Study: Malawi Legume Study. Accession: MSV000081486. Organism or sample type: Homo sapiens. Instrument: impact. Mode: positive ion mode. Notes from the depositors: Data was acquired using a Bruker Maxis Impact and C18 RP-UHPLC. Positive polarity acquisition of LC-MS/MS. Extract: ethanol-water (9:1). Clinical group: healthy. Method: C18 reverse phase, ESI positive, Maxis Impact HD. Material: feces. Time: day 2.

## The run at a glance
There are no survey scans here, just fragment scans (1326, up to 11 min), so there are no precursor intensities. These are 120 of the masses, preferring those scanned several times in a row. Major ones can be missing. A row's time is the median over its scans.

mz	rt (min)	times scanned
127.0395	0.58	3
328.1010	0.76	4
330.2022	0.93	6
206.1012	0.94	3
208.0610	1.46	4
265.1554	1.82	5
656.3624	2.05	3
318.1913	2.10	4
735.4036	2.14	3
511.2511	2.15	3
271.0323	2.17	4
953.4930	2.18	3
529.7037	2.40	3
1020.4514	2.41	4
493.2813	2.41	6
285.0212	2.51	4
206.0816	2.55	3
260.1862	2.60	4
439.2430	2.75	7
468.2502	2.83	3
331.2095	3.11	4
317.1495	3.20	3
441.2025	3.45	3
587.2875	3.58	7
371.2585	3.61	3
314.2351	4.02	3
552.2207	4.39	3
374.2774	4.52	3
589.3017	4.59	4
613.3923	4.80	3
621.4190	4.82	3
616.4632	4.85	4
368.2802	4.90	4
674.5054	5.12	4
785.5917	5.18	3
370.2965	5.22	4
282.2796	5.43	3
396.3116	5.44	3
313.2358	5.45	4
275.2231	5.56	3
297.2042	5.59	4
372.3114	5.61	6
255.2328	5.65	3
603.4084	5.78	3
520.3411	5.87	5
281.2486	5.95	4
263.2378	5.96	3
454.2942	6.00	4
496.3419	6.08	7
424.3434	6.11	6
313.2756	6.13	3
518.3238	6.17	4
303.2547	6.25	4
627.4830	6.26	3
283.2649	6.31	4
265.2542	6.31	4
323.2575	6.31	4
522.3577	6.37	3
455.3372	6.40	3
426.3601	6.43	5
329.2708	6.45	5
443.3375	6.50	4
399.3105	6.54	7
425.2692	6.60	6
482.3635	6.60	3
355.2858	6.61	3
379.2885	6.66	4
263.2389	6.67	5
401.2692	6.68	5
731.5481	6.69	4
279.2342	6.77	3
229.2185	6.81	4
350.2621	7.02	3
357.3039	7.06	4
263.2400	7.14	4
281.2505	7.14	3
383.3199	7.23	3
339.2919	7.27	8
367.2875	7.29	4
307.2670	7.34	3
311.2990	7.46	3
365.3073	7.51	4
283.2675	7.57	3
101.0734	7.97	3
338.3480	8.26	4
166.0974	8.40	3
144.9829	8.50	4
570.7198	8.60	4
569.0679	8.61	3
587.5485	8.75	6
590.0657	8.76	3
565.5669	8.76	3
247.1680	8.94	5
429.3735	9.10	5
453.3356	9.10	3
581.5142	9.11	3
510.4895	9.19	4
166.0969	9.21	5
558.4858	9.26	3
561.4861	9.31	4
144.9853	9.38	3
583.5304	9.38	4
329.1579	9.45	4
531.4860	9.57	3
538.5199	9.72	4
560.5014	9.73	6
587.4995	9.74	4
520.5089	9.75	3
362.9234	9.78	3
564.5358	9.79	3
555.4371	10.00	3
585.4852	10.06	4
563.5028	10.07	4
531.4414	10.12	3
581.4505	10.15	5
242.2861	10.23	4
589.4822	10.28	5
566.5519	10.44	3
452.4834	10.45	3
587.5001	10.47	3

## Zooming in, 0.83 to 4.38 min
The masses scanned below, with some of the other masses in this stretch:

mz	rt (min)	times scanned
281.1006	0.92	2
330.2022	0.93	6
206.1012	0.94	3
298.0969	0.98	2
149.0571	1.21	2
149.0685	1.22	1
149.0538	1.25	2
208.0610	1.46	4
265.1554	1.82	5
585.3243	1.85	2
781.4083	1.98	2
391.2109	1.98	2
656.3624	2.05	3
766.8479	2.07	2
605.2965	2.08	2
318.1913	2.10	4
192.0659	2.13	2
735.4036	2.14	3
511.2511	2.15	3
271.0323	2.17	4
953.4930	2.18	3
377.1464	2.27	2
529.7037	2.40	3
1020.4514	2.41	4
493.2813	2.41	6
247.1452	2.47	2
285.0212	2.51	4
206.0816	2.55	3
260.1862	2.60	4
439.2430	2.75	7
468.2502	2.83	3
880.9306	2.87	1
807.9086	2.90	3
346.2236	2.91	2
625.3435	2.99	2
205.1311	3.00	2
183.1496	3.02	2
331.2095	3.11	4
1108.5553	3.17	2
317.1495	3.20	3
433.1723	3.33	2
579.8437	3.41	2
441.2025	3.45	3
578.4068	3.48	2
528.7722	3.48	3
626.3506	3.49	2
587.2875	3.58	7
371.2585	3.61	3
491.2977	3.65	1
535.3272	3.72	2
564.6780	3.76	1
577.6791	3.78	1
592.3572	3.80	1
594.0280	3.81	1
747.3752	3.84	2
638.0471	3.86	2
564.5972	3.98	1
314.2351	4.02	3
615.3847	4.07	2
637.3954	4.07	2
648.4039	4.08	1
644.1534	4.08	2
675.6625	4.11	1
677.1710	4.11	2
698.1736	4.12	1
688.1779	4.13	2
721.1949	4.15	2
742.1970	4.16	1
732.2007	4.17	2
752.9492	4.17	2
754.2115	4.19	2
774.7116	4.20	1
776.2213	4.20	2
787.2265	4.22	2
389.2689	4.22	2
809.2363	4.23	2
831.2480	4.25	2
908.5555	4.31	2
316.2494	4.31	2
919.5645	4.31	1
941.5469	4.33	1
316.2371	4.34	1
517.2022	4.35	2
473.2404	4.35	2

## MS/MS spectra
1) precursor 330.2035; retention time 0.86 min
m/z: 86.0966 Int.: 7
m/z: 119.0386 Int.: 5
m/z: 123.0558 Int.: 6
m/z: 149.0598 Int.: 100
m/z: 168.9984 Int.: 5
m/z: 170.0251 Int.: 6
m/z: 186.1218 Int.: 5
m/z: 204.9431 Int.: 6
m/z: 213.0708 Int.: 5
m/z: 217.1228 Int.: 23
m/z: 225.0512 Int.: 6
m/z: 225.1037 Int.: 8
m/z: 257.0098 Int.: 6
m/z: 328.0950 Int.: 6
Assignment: Ion formula probably C20H28NO3+. A better scan would help confirm this.
Peak formulas, by exact mass:
- 86.0966 C5H12N+
- 149.0598 C9H9O2+
- 217.1228 C14H17O2+

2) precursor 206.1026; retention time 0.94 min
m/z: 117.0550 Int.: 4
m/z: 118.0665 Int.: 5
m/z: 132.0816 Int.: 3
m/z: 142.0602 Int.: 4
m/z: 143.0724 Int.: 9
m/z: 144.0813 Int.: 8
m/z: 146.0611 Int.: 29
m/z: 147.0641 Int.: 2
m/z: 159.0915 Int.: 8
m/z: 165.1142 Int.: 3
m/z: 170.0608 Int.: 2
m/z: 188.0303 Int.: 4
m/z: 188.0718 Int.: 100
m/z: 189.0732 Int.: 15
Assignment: Not annotated.

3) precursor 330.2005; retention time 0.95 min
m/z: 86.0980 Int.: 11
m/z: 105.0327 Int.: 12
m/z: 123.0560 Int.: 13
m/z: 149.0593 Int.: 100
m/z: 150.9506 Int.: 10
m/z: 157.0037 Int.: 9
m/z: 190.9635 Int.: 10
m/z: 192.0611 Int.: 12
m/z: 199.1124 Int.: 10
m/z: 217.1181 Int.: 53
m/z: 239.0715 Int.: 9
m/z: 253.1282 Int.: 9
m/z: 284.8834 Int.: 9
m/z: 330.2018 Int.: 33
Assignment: By mass alone: 86.0980 C5H12N+.

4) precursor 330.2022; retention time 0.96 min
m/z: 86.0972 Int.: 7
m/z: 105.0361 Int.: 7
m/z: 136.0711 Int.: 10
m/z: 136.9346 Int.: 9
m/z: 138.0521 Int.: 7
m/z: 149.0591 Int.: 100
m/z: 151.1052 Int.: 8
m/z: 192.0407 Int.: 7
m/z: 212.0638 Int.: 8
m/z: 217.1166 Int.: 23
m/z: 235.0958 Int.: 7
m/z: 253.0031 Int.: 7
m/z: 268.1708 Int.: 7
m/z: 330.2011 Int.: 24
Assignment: By mass alone: 86.0972 C5H12N+.

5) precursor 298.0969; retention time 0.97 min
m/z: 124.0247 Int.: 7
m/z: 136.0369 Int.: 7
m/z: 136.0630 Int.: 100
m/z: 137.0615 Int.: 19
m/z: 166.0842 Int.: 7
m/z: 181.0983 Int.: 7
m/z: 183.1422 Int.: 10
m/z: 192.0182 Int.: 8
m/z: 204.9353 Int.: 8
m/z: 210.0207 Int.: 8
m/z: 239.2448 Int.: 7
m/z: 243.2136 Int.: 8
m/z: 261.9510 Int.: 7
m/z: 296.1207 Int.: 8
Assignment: Tentatively 5'-methylthioadenosine, CSCC1OC(n2cnc3c(N)ncnc32)C(O)C1O (C11H15N5O3S, [M+H]+).
Ranked candidates for C11H15N5O3S [M+H]+:
- 5'-methylthioadenosine, CSCC1OC(n2cnc3c(N)ncnc32)C(O)C1O, p=58%
- other, p=42%
Peak formulas, by exact mass:
- 136.0630 C5H6N5+
- 137.0615 C8H9O2+
- 181.0983 C9H13N2O2+

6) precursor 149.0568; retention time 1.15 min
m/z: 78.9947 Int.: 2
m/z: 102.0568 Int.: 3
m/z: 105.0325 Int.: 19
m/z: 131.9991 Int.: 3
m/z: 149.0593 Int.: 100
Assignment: Ion formula probably C7H10NaO2+. A better scan would help confirm this.

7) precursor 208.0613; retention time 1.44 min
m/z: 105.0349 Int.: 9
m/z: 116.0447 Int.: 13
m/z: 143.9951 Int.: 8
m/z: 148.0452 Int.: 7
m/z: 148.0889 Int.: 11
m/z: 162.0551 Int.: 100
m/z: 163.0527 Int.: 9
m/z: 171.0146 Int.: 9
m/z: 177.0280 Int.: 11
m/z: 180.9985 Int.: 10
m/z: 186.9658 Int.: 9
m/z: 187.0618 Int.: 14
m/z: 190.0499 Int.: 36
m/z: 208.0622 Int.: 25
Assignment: Ion formula probably C10H10NO4+.
Ranked candidates for C10H9NO4 [M+H]+:
- 6,8-dihydroxy-3,4-dihydroisoquinoline-3-carboxylic acid, O=C(O)C1Cc2cc(O)cc(O)c2C=N1, p=8%
- 2-(6-hydroxy-2-oxo-1,3-dihydroindol-3-yl)acetic acid, O=C(O)CC1C(=O)Nc2cc(O)ccc21, p=8%
- 2-(7-hydroxy-2-oxo-1,3-dihydroindol-3-yl)acetic acid, O=C(O)CC1C(=O)Nc2c(O)cccc21, p=3%
- other, p=81%
Peak formulas, by exact mass:
- 105.0349 C7H5O+
- 162.0551 C9H8NO2+ (CH2O2 lost)
- 190.0499 C10H8NO3+ (H2O lost)
- 208.0622 C10H10NO4+ precursor

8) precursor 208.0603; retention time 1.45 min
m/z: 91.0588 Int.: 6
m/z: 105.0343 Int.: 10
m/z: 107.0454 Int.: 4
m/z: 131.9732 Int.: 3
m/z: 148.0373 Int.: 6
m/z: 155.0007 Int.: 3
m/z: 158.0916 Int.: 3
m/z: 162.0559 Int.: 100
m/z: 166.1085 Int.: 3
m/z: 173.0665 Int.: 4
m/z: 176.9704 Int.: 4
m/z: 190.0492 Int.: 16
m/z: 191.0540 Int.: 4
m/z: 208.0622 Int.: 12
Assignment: C10H10NO4+; most likely C10H9NO4 as [M+H]+. No structure assigned. A better scan would help confirm this.
Peak formulas, by exact mass:
- 105.0343 C7H5O+
- 162.0559 C9H8NO2+ (CH2O2 lost)
- 190.0492 C10H8NO3+ (H2O lost)
- 208.0622 C10H10NO4+ precursor

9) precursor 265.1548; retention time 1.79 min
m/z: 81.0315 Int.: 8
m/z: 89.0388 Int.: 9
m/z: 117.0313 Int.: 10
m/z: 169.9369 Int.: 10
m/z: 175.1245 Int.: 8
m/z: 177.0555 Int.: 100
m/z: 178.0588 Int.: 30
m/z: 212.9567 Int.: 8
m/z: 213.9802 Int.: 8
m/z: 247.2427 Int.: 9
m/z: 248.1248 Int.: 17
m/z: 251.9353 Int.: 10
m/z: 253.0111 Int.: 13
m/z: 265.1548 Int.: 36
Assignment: Likely Feruloylputrescine, COc1cc(C=CC(=O)NCCCCN)ccc1O or a close isomer (C14H20N2O3, [M+H]+).
Ranked candidates for C14H20N2O3 [M+H]+:
- Feruloylputrescine, COc1cc(C=CC(=O)NCCCCN)ccc1O, p=44%
- COc1ccc(C=CC(=O)NCCCCN)cc1O, p=5%
- other, p=51%
Peak formulas, by exact mass:
- 89.0388 C7H5+
- 117.0313 C3H5N2O3+
- 175.1245 C11H15N2+ (C3H6O3 lost)
- 177.0555 C10H9O3+ (C4H12N2 lost)
- 265.1548 C14H21N2O3+ precursor

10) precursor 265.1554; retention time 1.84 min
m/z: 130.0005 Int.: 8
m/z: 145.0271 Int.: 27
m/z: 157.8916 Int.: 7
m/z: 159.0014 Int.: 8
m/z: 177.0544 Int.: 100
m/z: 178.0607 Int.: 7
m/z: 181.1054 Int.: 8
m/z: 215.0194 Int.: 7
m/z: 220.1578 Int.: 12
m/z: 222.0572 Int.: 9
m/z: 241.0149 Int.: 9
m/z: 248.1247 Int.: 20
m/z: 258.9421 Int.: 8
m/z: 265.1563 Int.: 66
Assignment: Tentatively Feruloylputrescine, COc1cc(C=CC(=O)NCCCCN)ccc1O (C14H20N2O3, [M+H]+).
Ranked candidates for C14H20N2O3 [M+H]+:
- Feruloylputrescine, COc1cc(C=CC(=O)NCCCCN)ccc1O, p=69%
- COc1ccc(C=CC(=O)NCCCCN)cc1O, p=14%
- other, p=17%
Peak formulas, by exact mass:
- 145.0271 C9H5O2+
- 177.0544 C10H9O3+ (C4H12N2 lost)
- 265.1563 C14H21N2O3+ precursor

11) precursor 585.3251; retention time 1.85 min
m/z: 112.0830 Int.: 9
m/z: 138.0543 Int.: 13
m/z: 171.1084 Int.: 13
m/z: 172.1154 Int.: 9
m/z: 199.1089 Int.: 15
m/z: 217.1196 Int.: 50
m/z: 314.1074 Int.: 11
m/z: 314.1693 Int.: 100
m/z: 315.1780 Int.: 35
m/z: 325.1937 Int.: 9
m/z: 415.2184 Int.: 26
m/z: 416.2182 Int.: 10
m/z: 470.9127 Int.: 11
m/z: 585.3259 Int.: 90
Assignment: C26H45N6O9+; most likely C26H44N6O9 as [M+H]+. No structure assigned. Class: Polypeptides. A better scan would help confirm this.
Ranked candidates for C26H44N6O9 [M+H]+:
- CC(N)C(=O)NC(C(=O)NC(C(=O)N1CCCC1C(=O)N1CCCC1C(=O)NC(C(=O)O)C(C)O)C(C)O)C(C)C (in silico), p=14%
- other, p=86%
Peak formulas, by exact mass:
- 138.0543 C7H8NO2+
- 199.1089 C9H15N2O3+
- 416.2182 C17H30N5O7+
- 585.3259 C26H45N6O9+ precursor

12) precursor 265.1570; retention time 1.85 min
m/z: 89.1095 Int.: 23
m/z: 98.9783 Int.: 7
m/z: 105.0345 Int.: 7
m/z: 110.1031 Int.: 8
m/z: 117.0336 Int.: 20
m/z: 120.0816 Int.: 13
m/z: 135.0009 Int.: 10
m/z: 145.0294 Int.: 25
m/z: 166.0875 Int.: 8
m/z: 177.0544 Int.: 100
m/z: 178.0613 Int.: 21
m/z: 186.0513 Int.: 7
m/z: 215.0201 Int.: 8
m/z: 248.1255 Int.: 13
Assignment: Likely Feruloylputrescine, COc1cc(C=CC(=O)NCCCCN)ccc1O or a close isomer (C14H20N2O3, [M+H]+). Class: Cinnamic acids and derivatives.
Ranked candidates for C14H20N2O3 [M+H]+:
- Feruloylputrescine, COc1cc(C=CC(=O)NCCCCN)ccc1O, p=47%
- COc1ccc(C=CC(=O)NCCCCN)cc1O, p=18%
- other, p=35%
Peak formulas, by exact mass:
- 105.0345 C7H5O+
- 117.0336 C8H5O+
- 120.0816 C8H10N+
- 145.0294 C9H5O2+
- 166.0875 C9H12NO2+ (C5H9NO lost)
- 177.0544 C10H9O3+ (C4H12N2 lost)

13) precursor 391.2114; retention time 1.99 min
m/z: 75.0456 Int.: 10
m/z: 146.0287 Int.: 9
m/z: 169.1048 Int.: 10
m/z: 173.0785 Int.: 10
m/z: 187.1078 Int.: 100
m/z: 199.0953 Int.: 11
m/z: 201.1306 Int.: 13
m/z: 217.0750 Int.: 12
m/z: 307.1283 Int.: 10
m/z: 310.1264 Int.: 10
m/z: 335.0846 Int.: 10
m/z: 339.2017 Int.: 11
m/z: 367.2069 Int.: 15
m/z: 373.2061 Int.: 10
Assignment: By mass alone: 75.0456 C3H7O2+.

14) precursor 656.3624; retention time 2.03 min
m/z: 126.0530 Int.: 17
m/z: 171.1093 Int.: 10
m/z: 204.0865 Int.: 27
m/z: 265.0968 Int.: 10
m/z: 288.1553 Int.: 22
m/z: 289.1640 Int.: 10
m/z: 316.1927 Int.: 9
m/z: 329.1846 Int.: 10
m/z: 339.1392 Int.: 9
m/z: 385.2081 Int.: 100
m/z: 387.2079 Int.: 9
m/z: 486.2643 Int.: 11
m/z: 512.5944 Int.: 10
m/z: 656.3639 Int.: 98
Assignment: C29H50N7O10+; most likely C29H49N7O10 as [M+H]+. No structure assigned. A better scan would help confirm this.
Ranked candidates for C29H49N7O10 [M+H]+:
- CC(N)C(=O)NC(C(=O)NC(C(=O)N1CCCC1C(=O)N1CCCC1C(=O)NC(C(=O)NC(C)C(=O)O)C(C)O)C(C)O)C(C)C (in silico), p=11%
- other, p=89%
Peak formulas, by exact mass:
- 265.0968 C16H13N2O2+
- 656.3639 C29H50N7O10+ precursor

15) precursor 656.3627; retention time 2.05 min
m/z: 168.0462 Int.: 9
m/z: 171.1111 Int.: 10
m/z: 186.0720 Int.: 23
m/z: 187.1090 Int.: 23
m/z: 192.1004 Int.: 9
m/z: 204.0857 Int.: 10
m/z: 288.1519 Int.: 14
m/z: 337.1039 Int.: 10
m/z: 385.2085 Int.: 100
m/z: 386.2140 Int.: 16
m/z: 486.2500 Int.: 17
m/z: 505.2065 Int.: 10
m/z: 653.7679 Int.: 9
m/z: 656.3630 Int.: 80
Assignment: C29H50N7O10+; most likely C29H49N7O10 as [M+H]+. No structure assigned. Class: Polypeptides. A better scan would help confirm this.
Ranked candidates for C29H49N7O10 [M+H]+:
- CC(N)C(=O)NC(C(=O)NC(C(=O)N1CCCC1C(=O)N1CCCC1C(=O)NC(C(=O)NC(C)C(=O)O)C(C)O)C(C)O)C(C)C (in silico), p=12%
- other, p=88%
Peak formulas, by exact mass:
- 168.0462 C11H6NO+
- 187.1090 C8H15N2O3+
- 656.3630 C29H50N7O10+ precursor

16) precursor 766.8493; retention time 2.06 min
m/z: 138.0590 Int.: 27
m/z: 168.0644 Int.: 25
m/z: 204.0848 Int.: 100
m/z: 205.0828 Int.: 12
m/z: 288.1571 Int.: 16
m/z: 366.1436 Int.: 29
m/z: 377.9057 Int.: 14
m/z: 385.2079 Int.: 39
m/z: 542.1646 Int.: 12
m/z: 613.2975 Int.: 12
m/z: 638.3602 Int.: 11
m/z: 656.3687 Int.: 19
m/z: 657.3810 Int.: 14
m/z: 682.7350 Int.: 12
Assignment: Unknown.

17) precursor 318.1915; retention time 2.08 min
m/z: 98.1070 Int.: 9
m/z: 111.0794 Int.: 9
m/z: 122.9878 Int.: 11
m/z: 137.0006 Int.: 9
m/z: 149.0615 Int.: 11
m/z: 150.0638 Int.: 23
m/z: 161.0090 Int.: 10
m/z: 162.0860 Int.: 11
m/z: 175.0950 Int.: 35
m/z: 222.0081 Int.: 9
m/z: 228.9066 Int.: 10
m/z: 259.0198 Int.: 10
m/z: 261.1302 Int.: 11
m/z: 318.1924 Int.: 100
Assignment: Ion formula probably C15H28NO6+. A better scan would help confirm this.

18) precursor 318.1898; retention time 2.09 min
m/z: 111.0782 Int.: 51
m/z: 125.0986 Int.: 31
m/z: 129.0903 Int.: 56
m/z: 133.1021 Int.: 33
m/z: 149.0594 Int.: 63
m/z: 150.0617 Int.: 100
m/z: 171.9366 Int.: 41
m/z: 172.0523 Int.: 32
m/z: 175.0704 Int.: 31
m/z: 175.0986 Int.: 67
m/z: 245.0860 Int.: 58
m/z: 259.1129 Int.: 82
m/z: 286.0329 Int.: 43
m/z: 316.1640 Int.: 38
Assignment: By mass alone: 133.1021 C10H13+.

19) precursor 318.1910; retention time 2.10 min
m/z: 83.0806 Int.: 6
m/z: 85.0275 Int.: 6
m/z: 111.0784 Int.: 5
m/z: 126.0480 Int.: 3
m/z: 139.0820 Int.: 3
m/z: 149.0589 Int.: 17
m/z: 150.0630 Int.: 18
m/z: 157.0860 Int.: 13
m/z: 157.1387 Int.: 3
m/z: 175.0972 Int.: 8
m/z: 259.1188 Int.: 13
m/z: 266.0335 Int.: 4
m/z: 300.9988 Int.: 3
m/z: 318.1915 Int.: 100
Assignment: Ion formula C15H28NO6+; adduct and structure open. A better scan would help confirm this.

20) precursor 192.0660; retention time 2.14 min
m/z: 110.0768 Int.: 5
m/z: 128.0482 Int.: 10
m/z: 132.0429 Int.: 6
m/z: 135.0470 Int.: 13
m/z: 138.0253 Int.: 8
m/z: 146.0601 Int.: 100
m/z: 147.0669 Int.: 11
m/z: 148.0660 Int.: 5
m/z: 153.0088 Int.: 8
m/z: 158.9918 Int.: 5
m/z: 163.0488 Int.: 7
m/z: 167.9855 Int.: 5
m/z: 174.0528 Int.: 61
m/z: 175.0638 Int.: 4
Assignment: Tentatively (2-oxo-2,3-dihydro-1H-indol-3-yl)acetic acid, O=C(O)CC1C(O)=Nc2ccccc21 (C10H9NO3, [M+H]+). A better scan would help confirm this.
Ranked candidates for C10H9NO3 [M+H]+:
- (2-oxo-2,3-dihydro-1H-indol-3-yl)acetic acid, O=C(O)CC1C(O)=Nc2ccccc21, p=57%
- 5-hydroxyindole-3-acetic acid, O=C(O)Cc1c[nH]c2ccc(O)cc12, p=4%
- other, p=39%
Peak formulas, by exact mass:
- 128.0482 C9H6N+ (CH2O2 + H2O lost)
- 146.0601 C9H8NO+ (CH2O2 lost)

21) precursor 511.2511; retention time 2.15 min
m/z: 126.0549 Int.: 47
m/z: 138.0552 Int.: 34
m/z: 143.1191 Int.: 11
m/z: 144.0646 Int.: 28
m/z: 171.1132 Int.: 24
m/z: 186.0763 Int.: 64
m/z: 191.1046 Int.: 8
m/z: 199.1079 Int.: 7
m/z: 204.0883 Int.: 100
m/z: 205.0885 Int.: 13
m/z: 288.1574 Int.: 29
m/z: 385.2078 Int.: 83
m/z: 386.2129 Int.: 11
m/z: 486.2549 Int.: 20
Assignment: Tentative formulas, best first: C21H39N2O12+, score 0.11.

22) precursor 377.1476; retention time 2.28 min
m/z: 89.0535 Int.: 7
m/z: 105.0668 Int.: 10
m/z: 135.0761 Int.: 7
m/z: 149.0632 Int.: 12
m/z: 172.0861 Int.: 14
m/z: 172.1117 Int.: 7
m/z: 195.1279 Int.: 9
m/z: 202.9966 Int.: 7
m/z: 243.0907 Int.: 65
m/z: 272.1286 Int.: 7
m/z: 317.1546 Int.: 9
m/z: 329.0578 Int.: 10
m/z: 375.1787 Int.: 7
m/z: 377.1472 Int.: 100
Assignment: Tentatively Riboflavin, Cc1cc2nc3c(=O)[nH]c(=O)nc-3n(CC(O)C(O)C(O)CO)c2cc1C (C17H20N4O6, [M+H]+). Class: Pteridines and derivatives.
Ranked candidates for C17H20N4O6 [M+H]+:
- Riboflavin, Cc1cc2nc3c(=O)[nH]c(=O)nc-3n(CC(O)C(O)C(O)CO)c2cc1C, p=58%
- other, p=42%
Peak formulas, by exact mass:
- 105.0668 C3H9N2O2+
- 135.0761 C4H11N2O3+
- 172.0861 C10H10N3+
- 172.1117 C12H14N+
- 243.0907 C12H11N4O2+
- 272.1286 C16H18NO3+
- 377.1472 C17H21N4O6+ precursor

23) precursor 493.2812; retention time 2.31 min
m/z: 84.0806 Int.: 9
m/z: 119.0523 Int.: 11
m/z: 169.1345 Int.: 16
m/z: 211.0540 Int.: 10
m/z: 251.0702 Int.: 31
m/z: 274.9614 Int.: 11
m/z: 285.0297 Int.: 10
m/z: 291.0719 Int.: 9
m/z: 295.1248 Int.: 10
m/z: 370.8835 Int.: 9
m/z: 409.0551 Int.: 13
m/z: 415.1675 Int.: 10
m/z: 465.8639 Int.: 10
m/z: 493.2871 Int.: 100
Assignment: Ion formula probably C28H37N4O4+. A better scan would help confirm this.

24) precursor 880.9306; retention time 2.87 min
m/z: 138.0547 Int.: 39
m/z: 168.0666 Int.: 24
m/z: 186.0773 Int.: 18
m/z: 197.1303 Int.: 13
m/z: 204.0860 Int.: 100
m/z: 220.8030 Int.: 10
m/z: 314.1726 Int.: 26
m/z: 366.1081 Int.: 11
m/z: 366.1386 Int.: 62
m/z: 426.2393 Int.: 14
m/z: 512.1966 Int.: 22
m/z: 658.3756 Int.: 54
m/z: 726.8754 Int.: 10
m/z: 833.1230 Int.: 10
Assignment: Not annotated.

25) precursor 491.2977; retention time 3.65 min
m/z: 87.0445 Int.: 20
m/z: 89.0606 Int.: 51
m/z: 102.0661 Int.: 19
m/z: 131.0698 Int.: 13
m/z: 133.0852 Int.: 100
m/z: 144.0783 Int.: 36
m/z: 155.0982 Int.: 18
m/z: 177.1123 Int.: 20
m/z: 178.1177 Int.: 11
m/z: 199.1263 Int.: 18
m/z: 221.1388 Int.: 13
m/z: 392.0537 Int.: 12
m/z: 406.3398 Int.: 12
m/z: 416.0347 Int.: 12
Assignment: By mass alone: 89.0606 C4H9O2+, 87.0445 C4H7O2+.

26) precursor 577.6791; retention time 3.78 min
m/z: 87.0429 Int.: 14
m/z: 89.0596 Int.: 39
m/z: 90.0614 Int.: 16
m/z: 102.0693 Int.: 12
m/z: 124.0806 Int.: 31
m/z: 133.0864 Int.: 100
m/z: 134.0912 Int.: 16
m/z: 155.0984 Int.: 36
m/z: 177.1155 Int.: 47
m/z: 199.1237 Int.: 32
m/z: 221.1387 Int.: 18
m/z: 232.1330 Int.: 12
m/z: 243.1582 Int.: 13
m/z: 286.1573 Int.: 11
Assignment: By mass alone: 89.0596 C4H9O2+, 87.0429 C4H7O2+.

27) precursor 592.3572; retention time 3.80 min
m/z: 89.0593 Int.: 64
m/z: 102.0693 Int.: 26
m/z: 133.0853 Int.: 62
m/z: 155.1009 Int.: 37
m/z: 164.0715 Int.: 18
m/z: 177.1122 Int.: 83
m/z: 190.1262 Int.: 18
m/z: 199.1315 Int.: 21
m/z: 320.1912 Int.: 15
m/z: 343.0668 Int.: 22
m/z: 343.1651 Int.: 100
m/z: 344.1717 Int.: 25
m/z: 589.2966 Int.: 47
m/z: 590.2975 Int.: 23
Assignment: By mass alone: 89.0593 C4H9O2+.

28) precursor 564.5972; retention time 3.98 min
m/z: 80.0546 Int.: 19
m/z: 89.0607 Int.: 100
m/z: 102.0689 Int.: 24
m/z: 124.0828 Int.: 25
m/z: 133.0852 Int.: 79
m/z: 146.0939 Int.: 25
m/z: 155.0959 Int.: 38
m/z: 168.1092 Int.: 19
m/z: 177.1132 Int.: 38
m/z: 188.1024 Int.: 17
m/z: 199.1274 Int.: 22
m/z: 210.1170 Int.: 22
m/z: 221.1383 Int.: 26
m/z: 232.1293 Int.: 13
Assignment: By mass alone: 89.0607 C4H9O2+.

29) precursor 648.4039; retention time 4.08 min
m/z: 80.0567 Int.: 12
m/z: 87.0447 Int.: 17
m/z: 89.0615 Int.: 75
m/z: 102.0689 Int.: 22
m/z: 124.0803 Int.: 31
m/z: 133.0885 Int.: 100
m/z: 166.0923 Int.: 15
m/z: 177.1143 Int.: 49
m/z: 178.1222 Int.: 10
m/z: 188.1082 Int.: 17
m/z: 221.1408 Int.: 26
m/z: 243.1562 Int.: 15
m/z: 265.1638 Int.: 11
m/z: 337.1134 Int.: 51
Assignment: By mass alone: 89.0615 C4H9O2+, 87.0447 C4H7O2+.

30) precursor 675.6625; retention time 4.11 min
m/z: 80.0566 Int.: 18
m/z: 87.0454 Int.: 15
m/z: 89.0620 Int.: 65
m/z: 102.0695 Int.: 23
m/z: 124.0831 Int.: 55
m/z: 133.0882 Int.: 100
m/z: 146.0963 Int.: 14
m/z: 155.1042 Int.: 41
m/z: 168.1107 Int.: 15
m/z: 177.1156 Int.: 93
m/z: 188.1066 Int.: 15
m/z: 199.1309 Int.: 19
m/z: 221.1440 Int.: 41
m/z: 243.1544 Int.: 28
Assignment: By mass alone: 87.0454 C4H7O2+.

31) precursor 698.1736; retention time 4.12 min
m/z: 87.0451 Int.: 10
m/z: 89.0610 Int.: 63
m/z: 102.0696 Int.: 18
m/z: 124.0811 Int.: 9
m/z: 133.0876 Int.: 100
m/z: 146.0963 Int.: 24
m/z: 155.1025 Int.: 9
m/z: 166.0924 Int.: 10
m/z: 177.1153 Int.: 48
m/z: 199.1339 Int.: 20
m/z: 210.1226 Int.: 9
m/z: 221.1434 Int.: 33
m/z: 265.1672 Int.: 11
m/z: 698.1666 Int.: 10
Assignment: By mass alone: 89.0610 C4H9O2+, 87.0451 C4H7O2+.

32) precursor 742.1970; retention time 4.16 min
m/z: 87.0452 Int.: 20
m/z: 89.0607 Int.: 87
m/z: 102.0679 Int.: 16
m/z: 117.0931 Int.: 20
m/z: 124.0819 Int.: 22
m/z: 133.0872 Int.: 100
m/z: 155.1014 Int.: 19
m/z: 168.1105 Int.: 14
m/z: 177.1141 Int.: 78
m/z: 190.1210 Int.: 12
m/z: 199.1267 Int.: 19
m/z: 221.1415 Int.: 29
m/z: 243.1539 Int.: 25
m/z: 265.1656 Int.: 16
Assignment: By mass alone: 89.0607 C4H9O2+, 87.0452 C4H7O2+.

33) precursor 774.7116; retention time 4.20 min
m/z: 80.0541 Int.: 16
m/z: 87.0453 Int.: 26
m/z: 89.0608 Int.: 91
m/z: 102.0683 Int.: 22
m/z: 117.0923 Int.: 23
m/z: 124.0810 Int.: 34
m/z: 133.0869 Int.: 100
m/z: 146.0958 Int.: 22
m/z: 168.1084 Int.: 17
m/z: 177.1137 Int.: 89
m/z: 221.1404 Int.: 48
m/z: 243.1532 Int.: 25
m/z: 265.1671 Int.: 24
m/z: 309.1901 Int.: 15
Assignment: By mass alone: 89.0608 C4H9O2+, 87.0453 C4H7O2+.

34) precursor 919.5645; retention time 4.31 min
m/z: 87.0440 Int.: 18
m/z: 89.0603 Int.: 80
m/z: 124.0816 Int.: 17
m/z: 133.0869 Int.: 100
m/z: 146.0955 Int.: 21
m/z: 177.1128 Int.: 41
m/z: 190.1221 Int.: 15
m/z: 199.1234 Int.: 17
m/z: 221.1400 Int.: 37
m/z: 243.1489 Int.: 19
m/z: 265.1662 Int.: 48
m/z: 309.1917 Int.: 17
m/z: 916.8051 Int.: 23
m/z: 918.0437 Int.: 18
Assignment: By mass alone: 89.0603 C4H9O2+, 87.0440 C4H7O2+.

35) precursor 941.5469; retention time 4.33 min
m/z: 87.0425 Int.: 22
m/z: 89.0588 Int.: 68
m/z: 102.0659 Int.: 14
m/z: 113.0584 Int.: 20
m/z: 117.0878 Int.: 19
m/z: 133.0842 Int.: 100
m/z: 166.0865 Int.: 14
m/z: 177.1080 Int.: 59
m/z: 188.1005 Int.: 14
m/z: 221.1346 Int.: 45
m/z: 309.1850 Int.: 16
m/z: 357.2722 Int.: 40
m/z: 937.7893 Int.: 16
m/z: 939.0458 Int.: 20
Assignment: By mass alone: 89.0588 C4H9O2+, 87.0425 C4H7O2+.

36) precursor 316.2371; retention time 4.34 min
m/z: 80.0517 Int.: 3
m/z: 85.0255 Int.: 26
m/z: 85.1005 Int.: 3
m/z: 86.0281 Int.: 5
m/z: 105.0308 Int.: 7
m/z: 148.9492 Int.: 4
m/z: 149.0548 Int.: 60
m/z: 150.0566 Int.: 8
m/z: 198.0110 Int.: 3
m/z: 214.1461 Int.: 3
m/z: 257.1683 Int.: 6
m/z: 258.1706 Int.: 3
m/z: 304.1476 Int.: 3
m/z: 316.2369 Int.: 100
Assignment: Ion formula probably C17H31N3NaO+. Another ion of the same compound would help confirm this.
Peak formulas, by exact mass:
- 85.1005 C6H13+
- 105.0308 C5H6NaO+
- 316.2369 C17H31N3NaO+ precursor

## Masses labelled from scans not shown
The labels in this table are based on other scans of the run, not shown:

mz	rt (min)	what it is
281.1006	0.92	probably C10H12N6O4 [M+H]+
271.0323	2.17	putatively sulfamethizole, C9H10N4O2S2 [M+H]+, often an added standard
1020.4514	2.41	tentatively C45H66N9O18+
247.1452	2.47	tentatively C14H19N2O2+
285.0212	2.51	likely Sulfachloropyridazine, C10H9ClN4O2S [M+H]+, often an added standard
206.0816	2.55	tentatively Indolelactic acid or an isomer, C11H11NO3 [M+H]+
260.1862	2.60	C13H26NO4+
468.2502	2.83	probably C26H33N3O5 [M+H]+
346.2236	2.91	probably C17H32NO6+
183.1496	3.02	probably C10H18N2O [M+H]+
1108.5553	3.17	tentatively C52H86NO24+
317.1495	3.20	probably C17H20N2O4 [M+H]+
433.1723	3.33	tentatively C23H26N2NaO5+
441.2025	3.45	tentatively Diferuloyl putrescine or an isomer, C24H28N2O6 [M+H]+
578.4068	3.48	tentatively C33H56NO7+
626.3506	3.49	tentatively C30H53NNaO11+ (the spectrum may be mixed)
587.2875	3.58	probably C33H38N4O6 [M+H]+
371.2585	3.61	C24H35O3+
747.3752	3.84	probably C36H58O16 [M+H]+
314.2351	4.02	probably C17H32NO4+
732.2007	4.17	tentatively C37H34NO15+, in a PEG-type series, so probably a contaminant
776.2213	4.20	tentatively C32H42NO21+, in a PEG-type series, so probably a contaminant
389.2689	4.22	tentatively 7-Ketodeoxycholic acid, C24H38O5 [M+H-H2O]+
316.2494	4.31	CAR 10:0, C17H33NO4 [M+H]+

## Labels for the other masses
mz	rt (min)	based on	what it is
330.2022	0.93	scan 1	tentatively C20H28NO3+
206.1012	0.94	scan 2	unassigned
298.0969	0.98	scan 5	tentatively 5'-methylthioadenosine, C11H15N5O3S [M+H]+
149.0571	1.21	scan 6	tentatively C7H10NaO2+
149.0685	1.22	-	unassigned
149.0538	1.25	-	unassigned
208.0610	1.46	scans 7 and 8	probably C10H9NO4 [M+H]+
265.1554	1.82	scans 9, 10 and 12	likely Feruloylputrescine or an isomer, C14H20N2O3 [M+H]+
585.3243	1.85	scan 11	probably C26H44N6O9 [M+H]+
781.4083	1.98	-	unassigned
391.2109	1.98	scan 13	unassigned
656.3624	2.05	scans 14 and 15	probably C29H49N7O10 [M+H]+
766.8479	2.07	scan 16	unassigned
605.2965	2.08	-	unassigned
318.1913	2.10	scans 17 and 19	tentatively C15H28NO6+
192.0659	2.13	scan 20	tentatively (2-oxo-2,3-dihydro-1H-indol-3-yl)acetic acid, C10H9NO3 [M+H]+
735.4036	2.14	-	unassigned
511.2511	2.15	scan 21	unassigned
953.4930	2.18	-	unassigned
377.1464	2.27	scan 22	tentatively Riboflavin, C17H20N4O6 [M+H]+
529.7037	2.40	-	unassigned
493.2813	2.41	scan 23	tentatively C28H37N4O4+
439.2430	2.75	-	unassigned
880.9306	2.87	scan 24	unassigned
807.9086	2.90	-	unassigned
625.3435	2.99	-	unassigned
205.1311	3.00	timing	probably [M+Na]+ of the molecule that gives 183.1496 (C10H18N2O)
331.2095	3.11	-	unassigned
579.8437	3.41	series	probably a PEG-type polymer or detergent, in a series with steps of C2H4O
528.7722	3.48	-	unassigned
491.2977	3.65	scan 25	unassigned
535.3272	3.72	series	probably a PEG-type polymer or detergent, in a series with steps of C2H4O
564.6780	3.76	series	probably a PEG-type polymer or detergent, in a series with steps of C2H4O
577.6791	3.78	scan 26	unassigned
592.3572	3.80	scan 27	unassigned
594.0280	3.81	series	probably a PEG-type polymer or detergent, in a series with steps of C2H4O
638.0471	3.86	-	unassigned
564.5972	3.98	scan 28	unassigned
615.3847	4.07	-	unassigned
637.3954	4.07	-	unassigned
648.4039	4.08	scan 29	unassigned
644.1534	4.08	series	probably a PEG-type polymer or detergent, in a series with steps of C2H4O
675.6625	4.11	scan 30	unassigned
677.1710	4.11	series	probably a PEG-type polymer or detergent, in a series with steps of C2H4O
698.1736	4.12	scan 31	unassigned
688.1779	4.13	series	probably a PEG-type polymer or detergent, in a series with steps of C2H4O
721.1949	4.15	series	probably a PEG-type polymer or detergent, in a series with steps of C2H4O
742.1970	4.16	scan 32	unassigned
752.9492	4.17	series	probably a PEG-type polymer or detergent, in a series with steps of C2H4O
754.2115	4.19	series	probably a PEG-type polymer or detergent, in a series with steps of C2H4O
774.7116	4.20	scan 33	unassigned
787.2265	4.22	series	probably a PEG-type polymer or detergent, in a series with steps of C2H4O
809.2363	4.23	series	probably a PEG-type polymer or detergent, in a series with steps of C2H4O
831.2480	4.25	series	probably a PEG-type polymer or detergent, in a series with steps of C2H4O
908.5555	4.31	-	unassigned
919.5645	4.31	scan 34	unassigned
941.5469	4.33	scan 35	unassigned
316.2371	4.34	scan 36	tentatively C17H31N3NaO+
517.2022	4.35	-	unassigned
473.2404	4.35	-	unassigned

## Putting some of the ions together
- At 3.02 min, 2 masses probably come from one molecule, C10H18N2O: 183.1496 [M+H]+ and 205.1311 [M+Na]+.